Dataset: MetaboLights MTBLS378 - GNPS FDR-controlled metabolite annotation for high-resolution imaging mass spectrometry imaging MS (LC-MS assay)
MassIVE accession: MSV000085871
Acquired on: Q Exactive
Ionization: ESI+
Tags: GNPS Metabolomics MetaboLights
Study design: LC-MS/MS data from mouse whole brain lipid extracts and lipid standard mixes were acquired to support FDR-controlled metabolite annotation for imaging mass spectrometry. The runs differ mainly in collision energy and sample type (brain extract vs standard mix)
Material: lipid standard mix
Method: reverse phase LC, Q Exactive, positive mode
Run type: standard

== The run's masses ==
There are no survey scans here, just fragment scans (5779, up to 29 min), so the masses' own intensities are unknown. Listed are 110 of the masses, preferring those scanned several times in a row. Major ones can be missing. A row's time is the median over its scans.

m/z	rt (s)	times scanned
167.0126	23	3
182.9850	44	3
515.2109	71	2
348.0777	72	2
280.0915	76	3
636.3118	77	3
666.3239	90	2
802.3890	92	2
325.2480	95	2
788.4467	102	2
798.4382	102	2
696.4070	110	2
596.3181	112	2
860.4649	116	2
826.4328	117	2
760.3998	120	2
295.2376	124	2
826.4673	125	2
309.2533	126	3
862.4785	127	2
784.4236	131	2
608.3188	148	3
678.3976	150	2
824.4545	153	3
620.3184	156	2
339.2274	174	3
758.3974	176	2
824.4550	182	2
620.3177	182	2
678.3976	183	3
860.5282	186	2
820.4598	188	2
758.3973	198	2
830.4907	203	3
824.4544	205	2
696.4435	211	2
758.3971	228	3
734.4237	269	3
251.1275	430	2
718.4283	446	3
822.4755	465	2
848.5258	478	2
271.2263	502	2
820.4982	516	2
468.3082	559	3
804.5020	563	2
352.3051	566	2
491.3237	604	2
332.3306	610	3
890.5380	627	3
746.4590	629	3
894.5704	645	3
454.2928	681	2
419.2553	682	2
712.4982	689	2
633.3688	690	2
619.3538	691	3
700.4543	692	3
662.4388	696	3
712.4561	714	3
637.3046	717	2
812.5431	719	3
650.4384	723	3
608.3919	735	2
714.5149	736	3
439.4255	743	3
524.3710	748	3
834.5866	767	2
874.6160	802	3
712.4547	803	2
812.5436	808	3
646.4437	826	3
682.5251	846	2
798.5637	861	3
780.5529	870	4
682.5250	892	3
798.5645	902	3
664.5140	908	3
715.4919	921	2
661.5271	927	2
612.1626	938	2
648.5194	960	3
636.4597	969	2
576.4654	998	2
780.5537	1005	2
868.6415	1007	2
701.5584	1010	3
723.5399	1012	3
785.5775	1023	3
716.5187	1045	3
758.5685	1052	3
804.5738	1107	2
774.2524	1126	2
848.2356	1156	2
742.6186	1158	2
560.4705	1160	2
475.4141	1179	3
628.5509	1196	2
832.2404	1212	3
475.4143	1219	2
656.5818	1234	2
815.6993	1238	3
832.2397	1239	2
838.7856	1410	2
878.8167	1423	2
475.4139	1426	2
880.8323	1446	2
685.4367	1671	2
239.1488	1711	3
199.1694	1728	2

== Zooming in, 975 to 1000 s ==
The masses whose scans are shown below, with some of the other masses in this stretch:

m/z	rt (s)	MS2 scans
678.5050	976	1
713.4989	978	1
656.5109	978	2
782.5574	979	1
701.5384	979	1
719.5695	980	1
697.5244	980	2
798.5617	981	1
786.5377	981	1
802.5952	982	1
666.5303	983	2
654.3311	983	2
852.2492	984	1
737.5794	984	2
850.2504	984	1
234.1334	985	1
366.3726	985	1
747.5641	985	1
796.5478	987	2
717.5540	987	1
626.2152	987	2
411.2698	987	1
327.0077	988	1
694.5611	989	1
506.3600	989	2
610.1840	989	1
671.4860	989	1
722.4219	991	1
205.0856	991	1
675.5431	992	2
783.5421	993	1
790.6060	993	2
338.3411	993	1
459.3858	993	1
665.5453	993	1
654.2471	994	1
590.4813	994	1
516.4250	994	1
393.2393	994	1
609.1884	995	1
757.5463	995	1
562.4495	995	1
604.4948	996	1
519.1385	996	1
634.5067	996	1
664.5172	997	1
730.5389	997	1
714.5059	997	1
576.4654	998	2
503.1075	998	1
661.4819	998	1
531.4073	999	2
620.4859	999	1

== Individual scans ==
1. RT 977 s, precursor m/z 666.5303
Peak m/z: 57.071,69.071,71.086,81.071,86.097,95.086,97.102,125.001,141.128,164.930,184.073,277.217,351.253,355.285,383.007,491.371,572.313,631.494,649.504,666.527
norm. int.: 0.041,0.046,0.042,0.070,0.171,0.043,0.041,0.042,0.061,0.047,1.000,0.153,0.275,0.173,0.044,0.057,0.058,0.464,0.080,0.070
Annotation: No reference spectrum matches. No formula scored well. Fragments with one fitting formula: 141.128 C9H17O+, 86.097 C5H12N+, 81.071 C6H9+.

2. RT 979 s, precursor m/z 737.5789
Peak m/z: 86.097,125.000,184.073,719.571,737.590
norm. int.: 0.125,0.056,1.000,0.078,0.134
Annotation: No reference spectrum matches. Tentative formulas, best first: C39H82N2O8P+, score 0.70. The first would be C39H81N2O8P as [M+H]+. Assuming C39H82N2O8P+: fragment formulas: 719.571 C39H80N2O7P+, 86.097 C5H12N+.

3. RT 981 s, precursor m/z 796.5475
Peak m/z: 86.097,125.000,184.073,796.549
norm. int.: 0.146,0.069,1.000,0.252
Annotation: Ion C44H79NO9P+, likely [M+H]+ of C44H78NO9P; structure open.
Peaks:
- 796.549 C44H79NO9P+ precursor
- 86.097 C5H12N+

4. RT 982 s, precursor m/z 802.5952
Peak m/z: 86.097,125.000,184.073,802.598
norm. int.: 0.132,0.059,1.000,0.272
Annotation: Lipid PC 36:2;O (C44H84NO9P, [M+H]+); chains and positions are not fixed.
Peaks:
- 802.598 C44H85NO9P+ precursor
- 86.097 C5H12N+

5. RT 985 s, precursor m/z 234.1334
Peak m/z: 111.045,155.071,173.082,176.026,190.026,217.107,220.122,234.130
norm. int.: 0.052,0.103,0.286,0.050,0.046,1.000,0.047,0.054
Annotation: Likely Lactone G (AA-DEG), O=C1CCCCC(=O)OCCOCCO1 or a close isomer (C10H16O5, [M+NH4]+).
Chance of each structure for C10H16O5 [M+NH4]+:
- Lactone G (AA-DEG), O=C1CCCCC(=O)OCCOCCO1 42%
- not listed 58%
Peaks:
- 217.107 C10H17O5+ (NH3 lost)
- 173.082 C8H13O4+ (C2H7NO lost)
- 155.071 C8H11O3+
- 111.045 C6H7O2+

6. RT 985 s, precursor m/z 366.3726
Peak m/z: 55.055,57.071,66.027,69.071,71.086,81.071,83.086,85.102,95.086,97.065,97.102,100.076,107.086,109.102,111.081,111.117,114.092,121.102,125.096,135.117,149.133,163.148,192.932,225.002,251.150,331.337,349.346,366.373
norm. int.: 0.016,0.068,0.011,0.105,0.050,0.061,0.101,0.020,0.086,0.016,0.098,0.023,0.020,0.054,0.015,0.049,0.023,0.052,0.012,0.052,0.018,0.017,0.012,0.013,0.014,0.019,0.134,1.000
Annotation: Composition C24H48NO+; not identified further.
Peaks:
- 366.373 C24H48NO+ precursor
- 331.337 C24H43+ (H2O + NH3 lost)
- 163.148 C12H19+
- 149.133 C11H17+
- 135.117 C10H15+
- 125.096 C8H13O+
- 121.102 C9H13+
- 114.092 C6H12NO+
- 111.117 C8H15+
- 111.081 C7H11O+
- 109.102 C8H13+
- 107.086 C8H11+
- 100.076 C5H10NO+
- 97.102 C7H13+
- 97.065 C6H9O+
- 95.086 C7H11+
- 85.102 C6H13+
- 83.086 C6H11+
- 81.071 C6H9+
- 71.086 C5H11+
- 69.071 C5H9+
- 57.071 C4H9+
- 55.055 C4H7+

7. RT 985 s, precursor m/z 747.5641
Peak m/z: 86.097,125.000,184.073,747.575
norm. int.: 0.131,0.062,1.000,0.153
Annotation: Best ion formula, uncertain: C40H80N2O8P+. Another ion of the same compound would help confirm this.
Peaks:
- 747.575 C40H80N2O8P+ precursor
- 86.097 C5H12N+

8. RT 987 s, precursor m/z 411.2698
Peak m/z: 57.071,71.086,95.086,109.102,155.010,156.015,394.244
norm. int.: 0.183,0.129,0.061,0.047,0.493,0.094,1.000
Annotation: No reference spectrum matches. No formula scored well. Fragments with one fitting formula: 95.086 C7H11+, 71.086 C5H11+.

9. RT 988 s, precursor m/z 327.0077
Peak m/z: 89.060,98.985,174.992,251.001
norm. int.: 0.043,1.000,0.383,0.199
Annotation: Best ion formula, uncertain: C9H19Cl3O4P+.
Chance of each structure for C9H18Cl3O4P [M+H]+:
- Tris(2-chloropropyl) phosphate, CC(Cl)COP(=O)(OCC(C)Cl)OCC(C)Cl 19%
- Tris(1-chloro-2-propyl)phosphate, CC(CCl)OP(=O)(OC(C)CCl)OC(C)CCl 17%
- bis(1-chloropropan-2-yl) 2-chloropropyl phosphate, CC(Cl)COP(=O)(OC(C)CCl)OC(C)CCl 6%
- 1-chloropropan-2-yl bis(2-chloropropyl) phosphate, CC(Cl)COP(=O)(OCC(C)Cl)OC(C)CCl 4%
- Tris(3-chloropropyl) phosphate, O=P(OCCCCl)(OCCCCl)OCCCCl 4%
- not listed 50%

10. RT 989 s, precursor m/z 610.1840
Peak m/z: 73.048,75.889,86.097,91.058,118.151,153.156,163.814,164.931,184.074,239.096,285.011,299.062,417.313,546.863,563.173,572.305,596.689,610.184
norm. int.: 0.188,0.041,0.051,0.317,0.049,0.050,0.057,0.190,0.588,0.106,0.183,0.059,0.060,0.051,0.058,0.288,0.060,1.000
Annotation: Reads as siloxane background ion. A better scan would help confirm this.

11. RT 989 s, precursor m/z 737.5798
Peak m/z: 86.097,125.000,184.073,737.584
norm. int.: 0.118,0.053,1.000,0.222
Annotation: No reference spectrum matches. Tentative formulas, best first: C39H82N2O8P+, score 0.78. The first would be C39H81N2O8P as [M+H]+. Fragments with one fitting formula: 86.097 C5H12N+.

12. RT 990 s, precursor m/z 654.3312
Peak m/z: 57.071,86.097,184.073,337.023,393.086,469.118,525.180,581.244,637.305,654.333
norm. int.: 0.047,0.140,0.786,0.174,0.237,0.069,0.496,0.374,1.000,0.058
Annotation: Best ion formula, uncertain: C33H54NO8P2+.

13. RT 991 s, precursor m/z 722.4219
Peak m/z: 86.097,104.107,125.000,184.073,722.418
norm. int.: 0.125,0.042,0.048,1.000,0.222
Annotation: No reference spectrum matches. Tentative formulas, best first: C35H65NO12P+, score 0.25. Fragments with one fitting formula: 86.097 C5H12N+.

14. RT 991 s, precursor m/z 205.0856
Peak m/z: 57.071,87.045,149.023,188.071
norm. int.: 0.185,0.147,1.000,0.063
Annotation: Likely Monobutyl phthalate, CCCCOC(=O)c1ccccc1C(=O)O or a close isomer (C12H14O4, [M+H-H2O]+).
Chance of each structure for C12H14O4 [M+H-H2O]+:
- Monobutyl phthalate, CCCCOC(=O)c1ccccc1C(=O)O 33%
- not listed 67%
Peaks:
- 149.023 C8H5O3+ (C4H8 lost)
- 87.045 C4H7O2+
- 57.071 C4H9+

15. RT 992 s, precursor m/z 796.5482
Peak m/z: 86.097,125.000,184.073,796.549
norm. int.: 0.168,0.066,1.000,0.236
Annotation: Ion C44H79NO9P+, likely [M+H]+ of C44H78NO9P; structure open.
Peaks:
- 796.549 C44H79NO9P+ precursor
- 86.097 C5H12N+

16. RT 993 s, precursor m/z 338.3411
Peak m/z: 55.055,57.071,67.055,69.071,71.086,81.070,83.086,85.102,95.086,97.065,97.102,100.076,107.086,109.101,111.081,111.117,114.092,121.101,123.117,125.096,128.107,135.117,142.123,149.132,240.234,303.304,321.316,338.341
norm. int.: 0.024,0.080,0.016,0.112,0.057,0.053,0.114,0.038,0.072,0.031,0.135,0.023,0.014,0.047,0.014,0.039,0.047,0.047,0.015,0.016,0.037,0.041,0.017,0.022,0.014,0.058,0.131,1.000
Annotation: FA 22:1 amide, C22H43NO, [M+H]+ (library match).
Peaks:
- 338.341 C22H44NO+ precursor
- 321.316 C22H41O+ (NH3 lost)
- 240.234 C15H30NO+ (C7H14 lost)
- 149.132 C11H17+
- 142.123 C8H16NO+
- 135.117 C10H15+
- 128.107 C7H14NO+
- 125.096 C8H13O+
- 123.117 C9H15+
- 121.101 C9H13+
- 114.092 C6H12NO+
- 111.117 C8H15+
- 111.081 C7H11O+
- 109.101 C8H13+
- 107.086 C8H11+
- 100.076 C5H10NO+
- 97.102 C7H13+
- 97.065 C6H9O+
- 95.086 C7H11+
- 85.102 C6H13+
- 83.086 C6H11+
- 81.070 C6H9+
- 71.086 C5H11+
- 69.071 C5H9+
- 67.055 C5H7+
- 57.071 C4H9+
- 55.055 C4H7+

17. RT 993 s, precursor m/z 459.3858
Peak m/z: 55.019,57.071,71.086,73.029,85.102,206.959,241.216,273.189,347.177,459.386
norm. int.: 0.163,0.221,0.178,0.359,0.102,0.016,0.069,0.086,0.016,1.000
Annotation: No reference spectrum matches. Tentative formulas, best first: C27H55O3S+, score 0.49. Fragments with one fitting formula: 85.102 C6H13+, 73.029 C3H5O2+, 71.086 C5H11+, 57.071 C4H9+, 55.019 C3H3O+.

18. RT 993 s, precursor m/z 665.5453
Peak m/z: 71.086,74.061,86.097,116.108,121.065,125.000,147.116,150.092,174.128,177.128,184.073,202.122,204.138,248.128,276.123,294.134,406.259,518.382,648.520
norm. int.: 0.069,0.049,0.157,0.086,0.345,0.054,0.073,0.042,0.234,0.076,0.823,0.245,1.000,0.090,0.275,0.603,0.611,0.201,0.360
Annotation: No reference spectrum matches. No formula scored well. Fragments with one fitting formula: 174.128 C12H16N+, 121.065 C8H9O+, 116.108 C6H14NO+, 86.097 C5H12N+, 71.086 C5H11+.

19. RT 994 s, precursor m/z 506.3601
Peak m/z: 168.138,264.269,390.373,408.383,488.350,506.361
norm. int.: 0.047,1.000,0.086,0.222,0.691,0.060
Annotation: Probably CerP 26:1;O2, C26H52NO6P, as [M+H]+.
Peaks:
- 506.361 C26H53NO6P+ precursor
- 264.269 C18H34N+
- 168.138 C10H18NO+

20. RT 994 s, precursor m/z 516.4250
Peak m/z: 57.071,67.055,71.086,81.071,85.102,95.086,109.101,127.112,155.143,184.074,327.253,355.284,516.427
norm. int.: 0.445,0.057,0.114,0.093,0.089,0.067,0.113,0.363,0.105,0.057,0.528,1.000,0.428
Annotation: Ion C29H58NO6+, likely [M+NH4]+ of C29H54O6; structure open.
Peaks:
- 516.427 C29H58NO6+ precursor
- 355.284 C21H39O4+
- 155.143 C10H19O+
- 127.112 C8H15O+
- 109.101 C8H13+
- 95.086 C7H11+
- 85.102 C6H13+
- 81.071 C6H9+
- 71.086 C5H11+
- 67.055 C5H7+
- 57.071 C4H9+

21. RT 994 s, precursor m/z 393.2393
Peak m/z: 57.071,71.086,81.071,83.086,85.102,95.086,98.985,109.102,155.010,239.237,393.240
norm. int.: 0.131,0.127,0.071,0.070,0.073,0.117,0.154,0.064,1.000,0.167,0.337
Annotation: Composition C19H38O6P+; not identified further. Class: Glycerophospholipids.
Peaks:
- 393.240 C19H38O6P+ precursor
- 155.010 C3H8O5P+
- 109.102 C8H13+
- 98.985 H4O4P+
- 95.086 C7H11+
- 85.102 C6H13+
- 83.086 C6H11+
- 81.071 C6H9+
- 71.086 C5H11+
- 57.071 C4H9+

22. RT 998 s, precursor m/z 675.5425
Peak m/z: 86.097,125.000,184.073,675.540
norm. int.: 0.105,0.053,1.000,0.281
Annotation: [M+H]+ of SM 32:1;O2, C37H75N2O6P (rule-based lipid annotation).
Peaks:
- 675.540 C37H76N2O6P+ precursor
- 86.097 C5H12N+

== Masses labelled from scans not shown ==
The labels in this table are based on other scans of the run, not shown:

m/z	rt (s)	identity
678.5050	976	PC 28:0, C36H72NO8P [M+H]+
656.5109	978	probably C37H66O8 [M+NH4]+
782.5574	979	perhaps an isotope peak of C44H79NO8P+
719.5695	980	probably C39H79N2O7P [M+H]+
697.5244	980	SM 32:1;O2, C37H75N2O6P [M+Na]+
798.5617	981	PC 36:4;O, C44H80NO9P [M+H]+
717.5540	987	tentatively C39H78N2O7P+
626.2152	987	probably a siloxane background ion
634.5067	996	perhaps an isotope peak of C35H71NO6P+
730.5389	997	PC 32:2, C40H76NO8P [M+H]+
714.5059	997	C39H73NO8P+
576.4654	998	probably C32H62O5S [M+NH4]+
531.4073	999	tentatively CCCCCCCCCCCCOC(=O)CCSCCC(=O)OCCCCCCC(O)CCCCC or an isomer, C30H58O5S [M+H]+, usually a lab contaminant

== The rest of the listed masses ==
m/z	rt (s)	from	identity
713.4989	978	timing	probably [M+K]+ of the molecule that gives 697.5244 (SM 32:1;O2)
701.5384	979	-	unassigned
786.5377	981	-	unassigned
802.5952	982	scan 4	PC 36:2;O, C44H84NO9P [M+H]+
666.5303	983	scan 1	unassigned
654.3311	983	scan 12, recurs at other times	tentatively C33H54NO8P2+ (perhaps background, or a peak's tail)
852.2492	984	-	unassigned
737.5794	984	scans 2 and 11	unassigned
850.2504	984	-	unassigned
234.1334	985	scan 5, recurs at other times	likely Lactone G (AA-DEG) or an isomer, C10H16O5 [M+NH4]+, usually a lab contaminant (perhaps background, or a peak's tail)
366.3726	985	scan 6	C24H48NO+
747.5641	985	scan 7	tentatively C40H80N2O8P+
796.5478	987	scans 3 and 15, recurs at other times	probably C44H78NO9P [M+H]+ (perhaps background, or a peak's tail)
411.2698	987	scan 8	unassigned
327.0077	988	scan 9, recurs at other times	tentatively C9H19Cl3O4P+ (perhaps background, or a peak's tail)
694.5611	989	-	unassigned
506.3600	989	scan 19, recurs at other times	likely CerP 26:1;O2, C26H52NO6P [M+H]+, often an added standard (perhaps background, or a peak's tail)
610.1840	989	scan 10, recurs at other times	probably a siloxane background ion (perhaps background, or a peak's tail)
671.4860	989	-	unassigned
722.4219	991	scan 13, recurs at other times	unassigned (perhaps background, or a peak's tail)
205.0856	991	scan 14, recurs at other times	likely Monobutyl phthalate or an isomer, C12H14O4 [M+H-H2O]+, usually a lab contaminant (perhaps background, or a peak's tail)
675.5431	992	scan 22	SM 32:1;O2, C37H75N2O6P [M+H]+
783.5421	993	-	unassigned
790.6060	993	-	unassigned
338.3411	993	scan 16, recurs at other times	putatively FA 22:1 amide, C22H43NO [M+H]+, usually a lab contaminant (perhaps background, or a peak's tail)
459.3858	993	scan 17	unassigned
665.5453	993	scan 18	unassigned
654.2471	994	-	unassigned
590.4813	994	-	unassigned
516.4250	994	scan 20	probably C29H54O6 [M+NH4]+
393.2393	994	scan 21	C19H38O6P+
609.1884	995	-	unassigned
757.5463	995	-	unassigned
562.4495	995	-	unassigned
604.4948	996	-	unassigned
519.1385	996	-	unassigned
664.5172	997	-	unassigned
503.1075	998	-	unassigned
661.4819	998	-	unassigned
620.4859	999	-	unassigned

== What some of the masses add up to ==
- At 980 s, 2 masses probably come from one molecule, SM 32:1;O2 (C37H75N2O6P): 697.5244 [M+Na]+ and 713.4989 [M+K]+.